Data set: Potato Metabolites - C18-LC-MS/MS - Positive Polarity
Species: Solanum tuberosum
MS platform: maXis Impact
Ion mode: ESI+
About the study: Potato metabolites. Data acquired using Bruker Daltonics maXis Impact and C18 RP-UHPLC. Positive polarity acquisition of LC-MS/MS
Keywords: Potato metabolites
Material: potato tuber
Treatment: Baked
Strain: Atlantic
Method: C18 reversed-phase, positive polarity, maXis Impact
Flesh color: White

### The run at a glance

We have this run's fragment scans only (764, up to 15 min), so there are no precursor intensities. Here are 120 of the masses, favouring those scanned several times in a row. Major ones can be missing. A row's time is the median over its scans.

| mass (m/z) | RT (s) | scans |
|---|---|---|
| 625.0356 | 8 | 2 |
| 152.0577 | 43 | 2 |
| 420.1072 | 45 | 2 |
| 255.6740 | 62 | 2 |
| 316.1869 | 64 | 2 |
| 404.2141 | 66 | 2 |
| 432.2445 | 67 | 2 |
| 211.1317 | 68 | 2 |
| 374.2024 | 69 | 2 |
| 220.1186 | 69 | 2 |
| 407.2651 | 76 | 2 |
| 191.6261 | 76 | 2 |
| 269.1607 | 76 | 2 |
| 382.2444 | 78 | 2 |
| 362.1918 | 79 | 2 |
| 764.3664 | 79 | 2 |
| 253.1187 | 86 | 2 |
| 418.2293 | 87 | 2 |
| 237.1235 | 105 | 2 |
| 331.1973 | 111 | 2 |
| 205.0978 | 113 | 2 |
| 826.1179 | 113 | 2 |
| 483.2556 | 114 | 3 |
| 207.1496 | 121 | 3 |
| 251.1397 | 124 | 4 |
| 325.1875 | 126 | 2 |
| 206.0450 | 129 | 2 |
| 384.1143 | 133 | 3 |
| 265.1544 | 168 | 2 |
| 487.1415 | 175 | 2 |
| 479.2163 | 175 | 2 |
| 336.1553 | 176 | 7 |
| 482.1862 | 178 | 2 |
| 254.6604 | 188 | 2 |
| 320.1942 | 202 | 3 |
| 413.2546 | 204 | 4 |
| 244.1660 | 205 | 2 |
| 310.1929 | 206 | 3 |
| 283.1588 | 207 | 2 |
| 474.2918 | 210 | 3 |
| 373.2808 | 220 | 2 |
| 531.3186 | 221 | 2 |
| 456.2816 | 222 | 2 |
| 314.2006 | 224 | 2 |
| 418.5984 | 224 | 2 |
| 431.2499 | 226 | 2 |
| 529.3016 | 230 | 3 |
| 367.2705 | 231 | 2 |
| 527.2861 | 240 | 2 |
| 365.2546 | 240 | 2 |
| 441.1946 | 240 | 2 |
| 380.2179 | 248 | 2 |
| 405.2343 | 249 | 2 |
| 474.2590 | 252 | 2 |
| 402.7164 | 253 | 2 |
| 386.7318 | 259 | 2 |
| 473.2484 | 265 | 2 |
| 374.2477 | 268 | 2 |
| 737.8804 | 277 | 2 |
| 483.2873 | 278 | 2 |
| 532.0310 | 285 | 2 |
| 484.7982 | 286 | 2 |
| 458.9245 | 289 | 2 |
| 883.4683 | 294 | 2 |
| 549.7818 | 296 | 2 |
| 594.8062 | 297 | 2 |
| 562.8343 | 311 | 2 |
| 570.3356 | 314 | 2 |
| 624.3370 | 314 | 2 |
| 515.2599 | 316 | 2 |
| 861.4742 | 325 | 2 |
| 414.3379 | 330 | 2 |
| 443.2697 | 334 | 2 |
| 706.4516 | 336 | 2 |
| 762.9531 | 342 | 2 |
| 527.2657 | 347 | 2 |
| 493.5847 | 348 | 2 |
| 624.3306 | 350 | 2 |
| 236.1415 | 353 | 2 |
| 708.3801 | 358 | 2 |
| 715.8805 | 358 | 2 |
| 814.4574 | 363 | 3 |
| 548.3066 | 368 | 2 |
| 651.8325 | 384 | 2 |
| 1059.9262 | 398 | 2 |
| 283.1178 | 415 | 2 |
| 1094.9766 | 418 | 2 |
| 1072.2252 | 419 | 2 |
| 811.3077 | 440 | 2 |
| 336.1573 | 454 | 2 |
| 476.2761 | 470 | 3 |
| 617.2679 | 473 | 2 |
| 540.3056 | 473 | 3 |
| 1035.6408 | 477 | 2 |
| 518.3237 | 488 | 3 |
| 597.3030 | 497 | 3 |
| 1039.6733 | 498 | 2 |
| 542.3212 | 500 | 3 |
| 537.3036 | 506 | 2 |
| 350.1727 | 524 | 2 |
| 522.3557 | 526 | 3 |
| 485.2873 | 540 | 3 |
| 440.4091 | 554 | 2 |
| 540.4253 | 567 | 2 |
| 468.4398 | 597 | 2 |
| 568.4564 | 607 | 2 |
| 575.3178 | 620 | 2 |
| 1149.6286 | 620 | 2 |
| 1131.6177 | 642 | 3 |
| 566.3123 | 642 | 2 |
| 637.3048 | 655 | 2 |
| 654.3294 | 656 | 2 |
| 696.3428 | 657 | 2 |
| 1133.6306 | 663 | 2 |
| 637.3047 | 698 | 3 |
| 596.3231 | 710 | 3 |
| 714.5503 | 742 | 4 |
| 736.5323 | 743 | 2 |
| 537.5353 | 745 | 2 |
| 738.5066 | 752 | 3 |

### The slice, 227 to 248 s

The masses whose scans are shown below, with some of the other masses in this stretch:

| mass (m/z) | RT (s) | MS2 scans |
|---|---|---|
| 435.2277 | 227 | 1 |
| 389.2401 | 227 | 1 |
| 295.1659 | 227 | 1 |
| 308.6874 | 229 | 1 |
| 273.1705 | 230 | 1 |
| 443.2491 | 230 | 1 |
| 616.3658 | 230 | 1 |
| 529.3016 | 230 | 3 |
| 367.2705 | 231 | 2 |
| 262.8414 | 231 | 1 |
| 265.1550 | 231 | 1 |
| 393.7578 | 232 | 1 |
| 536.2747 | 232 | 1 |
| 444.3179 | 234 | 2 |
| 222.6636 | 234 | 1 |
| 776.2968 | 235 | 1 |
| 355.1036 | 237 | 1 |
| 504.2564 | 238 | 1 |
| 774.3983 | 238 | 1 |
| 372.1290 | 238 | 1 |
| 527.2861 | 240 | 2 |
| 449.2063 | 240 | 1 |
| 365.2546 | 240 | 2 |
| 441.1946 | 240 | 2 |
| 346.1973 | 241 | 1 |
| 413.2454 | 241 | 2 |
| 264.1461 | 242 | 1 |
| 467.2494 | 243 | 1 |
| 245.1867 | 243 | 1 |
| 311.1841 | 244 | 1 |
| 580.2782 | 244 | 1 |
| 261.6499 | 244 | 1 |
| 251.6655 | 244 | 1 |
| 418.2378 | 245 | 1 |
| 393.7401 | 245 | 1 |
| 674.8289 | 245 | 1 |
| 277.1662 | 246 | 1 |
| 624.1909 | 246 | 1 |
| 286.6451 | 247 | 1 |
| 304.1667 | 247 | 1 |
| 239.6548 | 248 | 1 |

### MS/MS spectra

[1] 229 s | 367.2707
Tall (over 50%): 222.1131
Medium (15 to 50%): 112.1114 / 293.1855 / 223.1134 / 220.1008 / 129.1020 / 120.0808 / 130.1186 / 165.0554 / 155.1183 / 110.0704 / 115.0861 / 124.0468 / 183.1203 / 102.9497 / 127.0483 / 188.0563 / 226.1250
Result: Tentative composition C19H35N4O3+. This scan alone may not settle the call. (p = 0.73).
Peaks: m/z 110.0704 C5H8N3+; m/z 112.1114 C7H14N+; m/z 115.0861 C5H11N2O+; m/z 155.1183 C8H15N2O+; m/z 165.0554 C9H9O3+; m/z 222.1131 C12H16NO3+ (loss of C7H19N3); m/z 293.1855 C16H25N2O3+ (loss of C3H10N2)
Ranked candidates for C19H34N4O3 [M+H]+: NCCCNCCCCNCCCNC(=O)CCc1ccc(O)c(O)c1 0.24; other 0.76

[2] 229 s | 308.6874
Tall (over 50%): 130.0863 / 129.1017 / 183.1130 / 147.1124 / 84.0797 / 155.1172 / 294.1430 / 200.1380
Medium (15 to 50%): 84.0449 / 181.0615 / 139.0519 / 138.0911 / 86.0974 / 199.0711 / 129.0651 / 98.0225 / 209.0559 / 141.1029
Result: By mass alone: 86.0974 C5H12N+, 84.0797 C5H10N+, 84.0449 C4H6NO+.

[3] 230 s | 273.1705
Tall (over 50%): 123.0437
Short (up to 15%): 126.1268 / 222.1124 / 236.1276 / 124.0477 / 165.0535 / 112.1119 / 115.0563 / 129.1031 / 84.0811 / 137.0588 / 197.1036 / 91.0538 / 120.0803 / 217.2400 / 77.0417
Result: By mass alone: 126.1268 C8H16N+, 112.1119 C7H14N+, 84.0811 C5H10N+. Tentative formulas, best first: C15H21N4O+ 0.18.

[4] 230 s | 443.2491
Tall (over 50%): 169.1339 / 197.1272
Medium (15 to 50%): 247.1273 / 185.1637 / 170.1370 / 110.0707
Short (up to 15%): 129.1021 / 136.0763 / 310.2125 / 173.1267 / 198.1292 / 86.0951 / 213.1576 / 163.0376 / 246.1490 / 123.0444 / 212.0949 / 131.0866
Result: By mass alone: 131.0866 C10H11+, 86.0951 C5H12N+.

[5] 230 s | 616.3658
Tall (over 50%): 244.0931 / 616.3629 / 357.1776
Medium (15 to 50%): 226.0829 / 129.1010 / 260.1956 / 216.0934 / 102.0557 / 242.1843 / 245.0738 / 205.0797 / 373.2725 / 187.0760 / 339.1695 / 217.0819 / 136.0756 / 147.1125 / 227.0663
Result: By mass alone: 102.0557 C4H8NO2+.

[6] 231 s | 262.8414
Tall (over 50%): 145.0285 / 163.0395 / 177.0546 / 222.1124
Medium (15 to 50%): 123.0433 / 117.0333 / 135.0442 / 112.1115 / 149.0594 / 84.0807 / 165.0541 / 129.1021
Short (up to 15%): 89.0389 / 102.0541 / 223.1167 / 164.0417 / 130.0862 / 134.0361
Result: No confident match or formula.

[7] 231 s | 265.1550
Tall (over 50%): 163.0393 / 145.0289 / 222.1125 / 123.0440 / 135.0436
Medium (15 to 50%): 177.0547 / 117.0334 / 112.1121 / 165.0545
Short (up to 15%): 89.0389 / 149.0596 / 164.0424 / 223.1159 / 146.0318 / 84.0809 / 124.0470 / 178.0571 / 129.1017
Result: C14H21N2O3+; most likely C14H20N2O3 as [M+H]+. No structure assigned. (p = 0.79).
Peaks: m/z 84.0809 C5H10N+ (loss of C9H11NO3); m/z 89.0389 C7H5+ (loss of C7H16N2O3); m/z 112.1121 C7H14N+ (loss of C7H7NO3); m/z 117.0334 C8H5O+ (loss of C6H16N2O2); m/z 123.0440 C7H7O2+ (loss of C7H14N2O); m/z 135.0436 C8H7O2+ (loss of C6H14N2O); m/z 145.0289 C9H5O2+; m/z 149.0596 C9H9O2+ (loss of C5H12N2O); m/z 163.0393 C9H7O3+ (loss of C5H14N2); m/z 165.0545 C9H9O3+ (loss of C5H12N2); m/z 177.0547 C10H9O3+ (loss of C4H12N2); m/z 222.1125 C12H16NO3+ (loss of C2H5N)
Ranked candidates for C14H20N2O3 [M+H]+: N-(5-aminopentyl)-3-(3,4-dihydroxyphenyl)prop-2-enamide, NCCCCCNC(=O)C=Cc1ccc(O)c(O)c1 (in silico) 0.15; other 0.85

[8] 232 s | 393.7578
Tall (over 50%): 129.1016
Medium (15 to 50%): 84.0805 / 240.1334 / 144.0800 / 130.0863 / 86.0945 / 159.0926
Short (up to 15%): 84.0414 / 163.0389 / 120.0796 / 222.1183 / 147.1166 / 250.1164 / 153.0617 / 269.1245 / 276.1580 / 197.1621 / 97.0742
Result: By mass alone: 147.1166 C11H15+, 84.0805 C5H10N+.

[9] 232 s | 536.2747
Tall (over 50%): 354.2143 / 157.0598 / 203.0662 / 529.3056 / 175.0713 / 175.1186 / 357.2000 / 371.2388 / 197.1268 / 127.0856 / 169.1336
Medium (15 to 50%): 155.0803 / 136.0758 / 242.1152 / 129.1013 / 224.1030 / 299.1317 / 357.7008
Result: Tentative composition C28H39N3NaO6+. This ion alone may not settle the call. (p = 0.80).
Peaks: m/z 127.0856 C6H11N2O+; m/z 136.0758 C8H10NO+; m/z 169.1336 C9H17N2O+; m/z 175.0713 C6H11N2O4+

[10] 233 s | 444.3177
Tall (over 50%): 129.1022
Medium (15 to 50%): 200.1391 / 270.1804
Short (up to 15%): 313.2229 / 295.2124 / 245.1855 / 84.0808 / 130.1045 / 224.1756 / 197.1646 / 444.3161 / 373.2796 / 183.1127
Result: C21H42N5O5+; most likely C21H41N5O5 as [M+H]+. No structure assigned. (p = 0.98). Likely class: Polypeptides.
Peaks: m/z 84.0808 C5H10N+; m/z 183.1127 C9H15N2O2+; m/z 197.1646 C11H21N2O+; m/z 200.1391 C9H18N3O2+; m/z 224.1756 C12H22N3O+; m/z 245.1855 C12H25N2O3+ (loss of C9H17N3O2); m/z 270.1804 C13H24N3O3+ (loss of C8H18N2O2); m/z 295.2124 C15H27N4O2+ (loss of C6H15NO3); m/z 313.2229 C15H29N4O3+ (loss of C6H13NO2); m/z 373.2796 C18H37N4O4+ (loss of C3H5NO); m/z 444.3161 C21H42N5O5+ (precursor)

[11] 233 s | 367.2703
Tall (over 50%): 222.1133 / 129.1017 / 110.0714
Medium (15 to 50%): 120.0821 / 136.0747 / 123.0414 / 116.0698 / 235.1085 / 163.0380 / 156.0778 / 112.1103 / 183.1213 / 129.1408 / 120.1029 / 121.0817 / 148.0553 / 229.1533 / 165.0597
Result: C19H35N4O3+; most likely C19H34N4O3 as [M+H]+. No structure assigned. This scan alone may not settle the call. (p = 0.70).
Peaks: m/z 110.0714 C5H8N3+; m/z 116.0698 C5H10NO2+; m/z 120.1029 C5H14NO2+; m/z 136.0747 C8H10NO+; m/z 163.0380 C9H7O3+; m/z 222.1133 C12H16NO3+ (loss of C7H19N3); m/z 229.1533 C11H21N2O3+ (loss of C8H14N2)
Ranked candidates for C19H34N4O3 [M+H]+: NCCCNCCCCNCCCNC(=O)CCc1ccc(O)c(O)c1 0.24; other 0.76

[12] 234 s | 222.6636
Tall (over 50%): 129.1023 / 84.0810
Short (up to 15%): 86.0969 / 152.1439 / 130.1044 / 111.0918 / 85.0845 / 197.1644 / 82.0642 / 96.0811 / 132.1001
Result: Unassigned.

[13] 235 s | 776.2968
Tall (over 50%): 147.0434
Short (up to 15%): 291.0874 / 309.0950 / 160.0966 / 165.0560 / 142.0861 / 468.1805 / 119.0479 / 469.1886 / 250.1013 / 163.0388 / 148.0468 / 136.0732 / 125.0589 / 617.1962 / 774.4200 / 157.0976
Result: C34H50NO19+; most likely C34H49NO19 as [M+H]+. No structure assigned. (p = 0.81).
Peaks: m/z 119.0479 C8H7O+; m/z 125.0589 C7H9O2+; m/z 142.0861 C7H12NO2+; m/z 147.0434 C9H7O2+; m/z 160.0966 C7H14NO3+; m/z 163.0388 C9H7O3+; m/z 165.0560 C9H9O3+; m/z 291.0874 C15H15O6+; m/z 309.0950 C15H17O7+; m/z 469.1886 C19H33O13+; m/z 617.1962 C23H37O19+ (loss of C11H13N)

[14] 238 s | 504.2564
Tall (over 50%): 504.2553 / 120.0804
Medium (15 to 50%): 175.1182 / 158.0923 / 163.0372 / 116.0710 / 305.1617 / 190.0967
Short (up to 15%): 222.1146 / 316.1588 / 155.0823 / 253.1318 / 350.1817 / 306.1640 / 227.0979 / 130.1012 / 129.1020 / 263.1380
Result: C23H34N7O6+; most likely C23H33N7O6 as [M+H]+. No structure assigned. This scan alone may not settle the call. (p = 0.86).
Peaks: m/z 116.0710 C5H10NO2+; m/z 155.0823 C7H11N2O2+; m/z 158.0923 C6H12N3O2+; m/z 175.1182 C6H15N4O2+; m/z 190.0967 C10H12N3O+; m/z 227.0979 C5H15N4O6+; m/z 263.1380 C14H19N2O3+; m/z 305.1617 C15H21N4O3+ (loss of C8H13N3O3); m/z 306.1640 C12H24N3O6+ (loss of C11H10N4); m/z 316.1588 C12H22N5O5+ (loss of C11H12N2O); m/z 350.1817 C16H24N5O4+ (loss of C7H10N2O2); m/z 504.2553 C23H34N7O6+ (precursor)
Ranked candidates for C23H33N7O6 [M+H]+: CC(NC(=O)C1CCC(=O)N1)C(=O)NC(Cc1ccccc1)C(=O)NC(CCCNC(=N)N)C(=O)O (in silico) 0.17; other 0.83

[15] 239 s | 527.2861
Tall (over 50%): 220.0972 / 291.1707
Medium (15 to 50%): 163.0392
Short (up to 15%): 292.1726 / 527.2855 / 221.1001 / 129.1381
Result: Tentatively O=C(C=Cc1ccc(O)c(O)c1)NCCCNCCCCNCCCNC(=O)C=Cc1ccc(O)c(O)c1 (C28H38N4O6, [M+H]+). (p = 0.64). Likely class: Cinnamic acids and derivatives.
Peaks: m/z 129.1381 C7H17N2+; m/z 163.0392 C9H7O3+; m/z 220.0972 C12H14NO3+; m/z 291.1707 C16H23N2O3+; m/z 527.2855 C28H39N4O6+ (precursor)
Ranked candidates for C28H38N4O6 [M+H]+: O=C(C=Cc1ccc(O)c(O)c1)NCCCNCCCCNCCCNC(=O)C=Cc1ccc(O)c(O)c1 0.64; NCCCNCCCCN(CCCNC(=O)C=Cc1ccc(O)c(O)c1)C(=O)C=Cc1ccc(O)c(O)c1 0.04; NCCCN(CCCCN(CCCN)C(=O)C=Cc1ccc(O)c(O)c1)C(=O)C=Cc1ccc(O)c(O)c1 0.04; other 0.28

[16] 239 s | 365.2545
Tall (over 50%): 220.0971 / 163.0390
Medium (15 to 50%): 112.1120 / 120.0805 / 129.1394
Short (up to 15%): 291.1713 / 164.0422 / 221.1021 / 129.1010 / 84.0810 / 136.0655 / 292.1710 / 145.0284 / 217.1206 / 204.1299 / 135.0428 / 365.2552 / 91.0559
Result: C19H33N4O3+; most likely C19H32N4O3 as [M+H]+. No structure assigned. (p = 0.97).
Peaks: m/z 84.0810 C5H10N+; m/z 112.1120 C7H14N+; m/z 129.1394 C7H17N2+; m/z 145.0284 C9H5O2+; m/z 163.0390 C9H7O3+; m/z 220.0971 C12H14NO3+ (loss of C7H19N3); m/z 291.1713 C16H23N2O3+ (loss of C3H10N2); m/z 365.2552 C19H33N4O3+ (precursor)
Ranked candidates for C19H32N4O3 [M+H]+: COC(=O)c1ccc(C(=O)NCCCNCCCCNCCCN)cc1 0.21; NCCCNCCCCNCCCNC(=O)C=Cc1ccc(O)c(O)c1 (in silico) 0.15; other 0.64

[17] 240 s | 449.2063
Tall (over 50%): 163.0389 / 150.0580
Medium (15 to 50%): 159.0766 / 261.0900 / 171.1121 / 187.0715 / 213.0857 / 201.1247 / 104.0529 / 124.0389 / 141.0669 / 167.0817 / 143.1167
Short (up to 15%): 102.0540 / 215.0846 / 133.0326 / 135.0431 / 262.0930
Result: C18H33N4O7S+; most likely C18H32N4O7S as [M+H]+. No structure assigned. (p = 0.93). Likely class: Polypeptides.
Peaks: m/z 102.0540 C4H8NO2+; m/z 104.0529 C4H10NS+; m/z 124.0389 C6H6NO2+; m/z 133.0326 C5H9O2S+; m/z 135.0431 C8H7O2+; m/z 141.0669 C6H9N2O2+; m/z 143.1167 C7H15N2O+; m/z 150.0580 C5H12NO2S+; m/z 159.0766 C6H11N2O3+; m/z 163.0389 C9H7O3+; m/z 167.0817 C8H11N2O2+; m/z 171.1121 C8H15N2O2+; m/z 187.0715 C7H11N2O4+; m/z 201.1247 C9H17N2O3+; m/z 213.0857 C9H13N2O4+; m/z 261.0900 C10H17N2O4S+ (loss of C8H16N2O3)

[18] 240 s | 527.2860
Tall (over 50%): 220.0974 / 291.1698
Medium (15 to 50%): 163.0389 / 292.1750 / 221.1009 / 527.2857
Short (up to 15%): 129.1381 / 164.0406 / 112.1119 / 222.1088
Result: Tentatively O=C(C=Cc1ccc(O)c(O)c1)NCCCNCCCCNCCCNC(=O)C=Cc1ccc(O)c(O)c1 (C28H38N4O6, [M+H]+). (p = 0.64).
Peaks: m/z 112.1119 C7H14N+; m/z 129.1381 C7H17N2+; m/z 163.0389 C9H7O3+; m/z 220.0974 C12H14NO3+; m/z 222.1088 C7H16N3O5+; m/z 291.1698 C16H23N2O3+; m/z 527.2857 C28H39N4O6+ (precursor)
Ranked candidates for C28H38N4O6 [M+H]+: O=C(C=Cc1ccc(O)c(O)c1)NCCCNCCCCNCCCNC(=O)C=Cc1ccc(O)c(O)c1 0.64; NCCCNCCCCN(CCCNC(=O)C=Cc1ccc(O)c(O)c1)C(=O)C=Cc1ccc(O)c(O)c1 0.04; NCCCN(CCCCN(CCCN)C(=O)C=Cc1ccc(O)c(O)c1)C(=O)C=Cc1ccc(O)c(O)c1 0.04; other 0.28

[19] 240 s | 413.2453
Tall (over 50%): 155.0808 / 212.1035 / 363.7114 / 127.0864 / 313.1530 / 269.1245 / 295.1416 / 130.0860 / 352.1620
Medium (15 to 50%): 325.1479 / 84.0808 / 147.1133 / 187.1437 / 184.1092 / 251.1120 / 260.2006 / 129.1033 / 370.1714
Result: By mass alone: 84.0808 C5H10N+.

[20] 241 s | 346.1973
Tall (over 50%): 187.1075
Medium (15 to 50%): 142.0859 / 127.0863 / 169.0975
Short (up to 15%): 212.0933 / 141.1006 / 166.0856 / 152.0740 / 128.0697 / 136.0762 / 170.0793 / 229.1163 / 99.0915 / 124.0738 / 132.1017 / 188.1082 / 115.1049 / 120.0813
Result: Tentative composition C15H28N3O6+. (p = 0.53).
Peaks: m/z 99.0915 C5H11N2+; m/z 127.0863 C6H11N2O+; m/z 128.0697 C6H10NO2+; m/z 132.1017 C6H14NO2+; m/z 136.0762 C8H10NO+; m/z 142.0859 C7H12NO2+; m/z 166.0856 C9H12NO2+ (loss of C6H16N2O4); m/z 169.0975 C8H13N2O2+ (loss of C7H15NO4); m/z 187.1075 C8H15N2O3+ (loss of C7H13NO3); m/z 212.0933 C10H14NO4+ (loss of C5H14N2O2); m/z 229.1163 C10H17N2O4+ (loss of C5H11NO2)
Ranked candidates for C15H27N3O6 [M+H]+: Asp-Val-Leu, CC(C)CC(NC(=O)C(NC(=O)C(N)CC(=O)O)C(C)C)C(=O)O 0.15; Asp-Val-Ile, CCC(C)C(NC(=O)C(NC(=O)C(N)CC(=O)O)C(C)C)C(=O)O 0.05; other 0.80

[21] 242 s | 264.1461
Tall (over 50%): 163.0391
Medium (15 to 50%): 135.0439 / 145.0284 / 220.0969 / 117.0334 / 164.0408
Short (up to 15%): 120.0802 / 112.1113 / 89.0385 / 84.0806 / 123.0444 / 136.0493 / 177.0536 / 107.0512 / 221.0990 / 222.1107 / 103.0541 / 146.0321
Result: By mass alone: 112.1113 C7H14N+, 89.0385 C7H5+, 84.0806 C5H10N+.

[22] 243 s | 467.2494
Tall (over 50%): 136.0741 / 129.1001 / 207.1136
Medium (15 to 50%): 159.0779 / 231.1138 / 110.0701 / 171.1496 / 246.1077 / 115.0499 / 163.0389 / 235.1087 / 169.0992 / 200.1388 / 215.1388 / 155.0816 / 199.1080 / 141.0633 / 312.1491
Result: Unknown.

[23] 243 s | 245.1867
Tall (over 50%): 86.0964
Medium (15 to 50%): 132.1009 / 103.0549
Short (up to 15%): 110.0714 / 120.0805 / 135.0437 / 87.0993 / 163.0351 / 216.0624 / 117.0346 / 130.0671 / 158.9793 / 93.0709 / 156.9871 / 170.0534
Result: C12H25N2O3+; most likely C12H24N2O3 as [M+H]+. No structure assigned. (p = 0.90).
Peaks: m/z 86.0964 C5H12N+ (loss of C7H13NO3); m/z 93.0709 C7H9+; m/z 103.0549 C8H7+; m/z 117.0346 C8H5O+; m/z 132.1009 C6H14NO2+ (loss of C6H11NO)
Ranked candidates for C12H24N2O3 [M+H]+: Leucylleucine, CC(C)CC(N)C(=O)NC(CC(C)C)C(=O)O 0.10; H-Leu-Ile-OH, CCC(C)C(NC(=O)C(N)CC(C)C)C(=O)O 0.06; other 0.84

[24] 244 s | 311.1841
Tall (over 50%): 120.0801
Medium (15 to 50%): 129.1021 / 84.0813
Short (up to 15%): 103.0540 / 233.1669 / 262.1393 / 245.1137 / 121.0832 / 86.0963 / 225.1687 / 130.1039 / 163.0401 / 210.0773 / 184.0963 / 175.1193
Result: By mass alone: 103.0540 C8H7+, 86.0963 C5H12N+, 84.0813 C5H10N+.

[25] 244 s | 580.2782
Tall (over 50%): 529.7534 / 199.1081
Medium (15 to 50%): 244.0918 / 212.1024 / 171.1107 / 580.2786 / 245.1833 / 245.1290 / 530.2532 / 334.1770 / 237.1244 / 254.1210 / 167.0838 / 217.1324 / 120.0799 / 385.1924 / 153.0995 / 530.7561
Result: Unknown.

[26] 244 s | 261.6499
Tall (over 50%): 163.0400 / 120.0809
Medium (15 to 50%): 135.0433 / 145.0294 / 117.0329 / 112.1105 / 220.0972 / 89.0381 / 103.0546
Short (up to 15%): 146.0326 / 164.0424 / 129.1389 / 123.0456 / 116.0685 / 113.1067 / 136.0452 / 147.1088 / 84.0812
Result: Unknown.

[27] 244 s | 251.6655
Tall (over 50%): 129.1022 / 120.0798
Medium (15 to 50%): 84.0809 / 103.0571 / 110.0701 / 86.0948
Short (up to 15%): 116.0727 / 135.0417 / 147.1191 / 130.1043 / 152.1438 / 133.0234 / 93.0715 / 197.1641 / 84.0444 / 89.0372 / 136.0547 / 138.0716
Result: No confident match or formula.

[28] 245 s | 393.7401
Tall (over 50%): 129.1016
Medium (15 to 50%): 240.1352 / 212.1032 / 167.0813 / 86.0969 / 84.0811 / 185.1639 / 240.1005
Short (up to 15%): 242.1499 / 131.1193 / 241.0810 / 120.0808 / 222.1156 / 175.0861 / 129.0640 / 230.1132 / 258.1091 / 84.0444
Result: By mass alone: 86.0969 C5H12N+, 84.0811 C5H10N+, 84.0444 C4H6NO+.

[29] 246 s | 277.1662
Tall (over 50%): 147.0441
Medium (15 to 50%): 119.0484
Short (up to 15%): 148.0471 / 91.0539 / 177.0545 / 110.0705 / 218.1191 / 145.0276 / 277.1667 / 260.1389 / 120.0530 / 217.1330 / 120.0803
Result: [M+H]+ of C14H20N4O2. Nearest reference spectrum Coumaroyl agmatine, NC(N)=NCCCCNC(=O)C=Cc1ccc(O)cc1; the fit is partial, so an isomer is as likely.
Peaks: m/z 91.0539 C7H7+ (loss of C7H14N4O2); m/z 119.0484 C8H7O+ (loss of C6H14N4O); m/z 147.0441 C9H7O2+ (loss of C5H14N4); m/z 217.1330 C13H17N2O+ (loss of CH4N2O); m/z 218.1191 C13H16NO2+ (loss of CH5N3); m/z 260.1389 C14H18N3O2+ (loss of NH3); m/z 277.1667 C14H21N4O2+ (precursor)

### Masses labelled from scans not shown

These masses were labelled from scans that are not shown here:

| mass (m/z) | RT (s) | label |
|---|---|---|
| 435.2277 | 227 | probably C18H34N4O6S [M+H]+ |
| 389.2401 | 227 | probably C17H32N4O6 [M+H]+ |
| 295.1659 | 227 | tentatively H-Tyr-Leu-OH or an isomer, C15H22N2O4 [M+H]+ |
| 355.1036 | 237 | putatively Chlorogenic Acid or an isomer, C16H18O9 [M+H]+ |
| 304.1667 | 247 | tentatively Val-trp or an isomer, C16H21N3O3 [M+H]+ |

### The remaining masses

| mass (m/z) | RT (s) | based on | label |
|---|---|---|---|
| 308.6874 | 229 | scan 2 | unknown |
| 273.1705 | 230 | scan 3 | unknown |
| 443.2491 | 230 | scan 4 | unknown |
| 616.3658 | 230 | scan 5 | unknown |
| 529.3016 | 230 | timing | probably [2M+H]+ of the molecule that gives 265.1550 (C14H20N2O3) |
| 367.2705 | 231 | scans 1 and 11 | probably C19H34N4O3 [M+H]+ |
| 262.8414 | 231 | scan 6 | unknown |
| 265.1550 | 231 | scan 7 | probably C14H20N2O3 [M+H]+ |
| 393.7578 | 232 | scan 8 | unknown |
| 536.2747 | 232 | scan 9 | tentatively C28H39N3NaO6+ |
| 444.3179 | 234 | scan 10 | probably C21H41N5O5 [M+H]+ |
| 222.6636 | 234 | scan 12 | unknown |
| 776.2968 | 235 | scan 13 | probably C34H49NO19 [M+H]+ |
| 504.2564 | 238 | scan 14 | probably C23H33N7O6 [M+H]+ |
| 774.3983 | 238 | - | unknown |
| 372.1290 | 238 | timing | probably [M+NH4]+ of the molecule that gives 355.1036 (putatively Chlorogenic Acid or an isomer) |
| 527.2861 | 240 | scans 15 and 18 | tentatively O=C(C=Cc1ccc(O)c(O)c1)NCCCNCCCCNCCCNC(=O)C=Cc1ccc(O)c(O)c1, C28H38N4O6 [M+H]+ |
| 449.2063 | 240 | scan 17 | probably C18H32N4O7S [M+H]+ |
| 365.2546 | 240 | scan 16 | probably C19H32N4O3 [M+H]+ |
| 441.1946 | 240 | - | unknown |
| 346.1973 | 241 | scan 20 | tentatively C15H28N3O6+ |
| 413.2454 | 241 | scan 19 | unknown |
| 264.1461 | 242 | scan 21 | unknown |
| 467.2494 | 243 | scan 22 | unknown |
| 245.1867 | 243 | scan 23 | probably C12H24N2O3 [M+H]+ |
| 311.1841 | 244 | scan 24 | unknown |
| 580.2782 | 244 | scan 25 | unknown |
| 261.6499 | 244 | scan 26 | unknown |
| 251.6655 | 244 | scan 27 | unknown |
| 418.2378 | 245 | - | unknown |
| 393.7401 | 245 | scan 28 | unknown |
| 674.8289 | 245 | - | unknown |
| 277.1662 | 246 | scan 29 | tentatively Coumaroyl agmatine or an isomer, C14H20N4O2 [M+H]+ |
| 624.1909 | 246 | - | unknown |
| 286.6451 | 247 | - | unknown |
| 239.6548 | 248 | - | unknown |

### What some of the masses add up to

- At 231 s, 2 masses probably come from one molecule, C14H20N2O3: 265.1550 [M+H]+ and 529.3016 [2M+H]+.
- At 237 s, 2 masses probably come from one molecule, putatively Chlorogenic Acid or an isomer (C16H18O9): 355.1036 [M+H]+ and 372.1290 [M+NH4]+.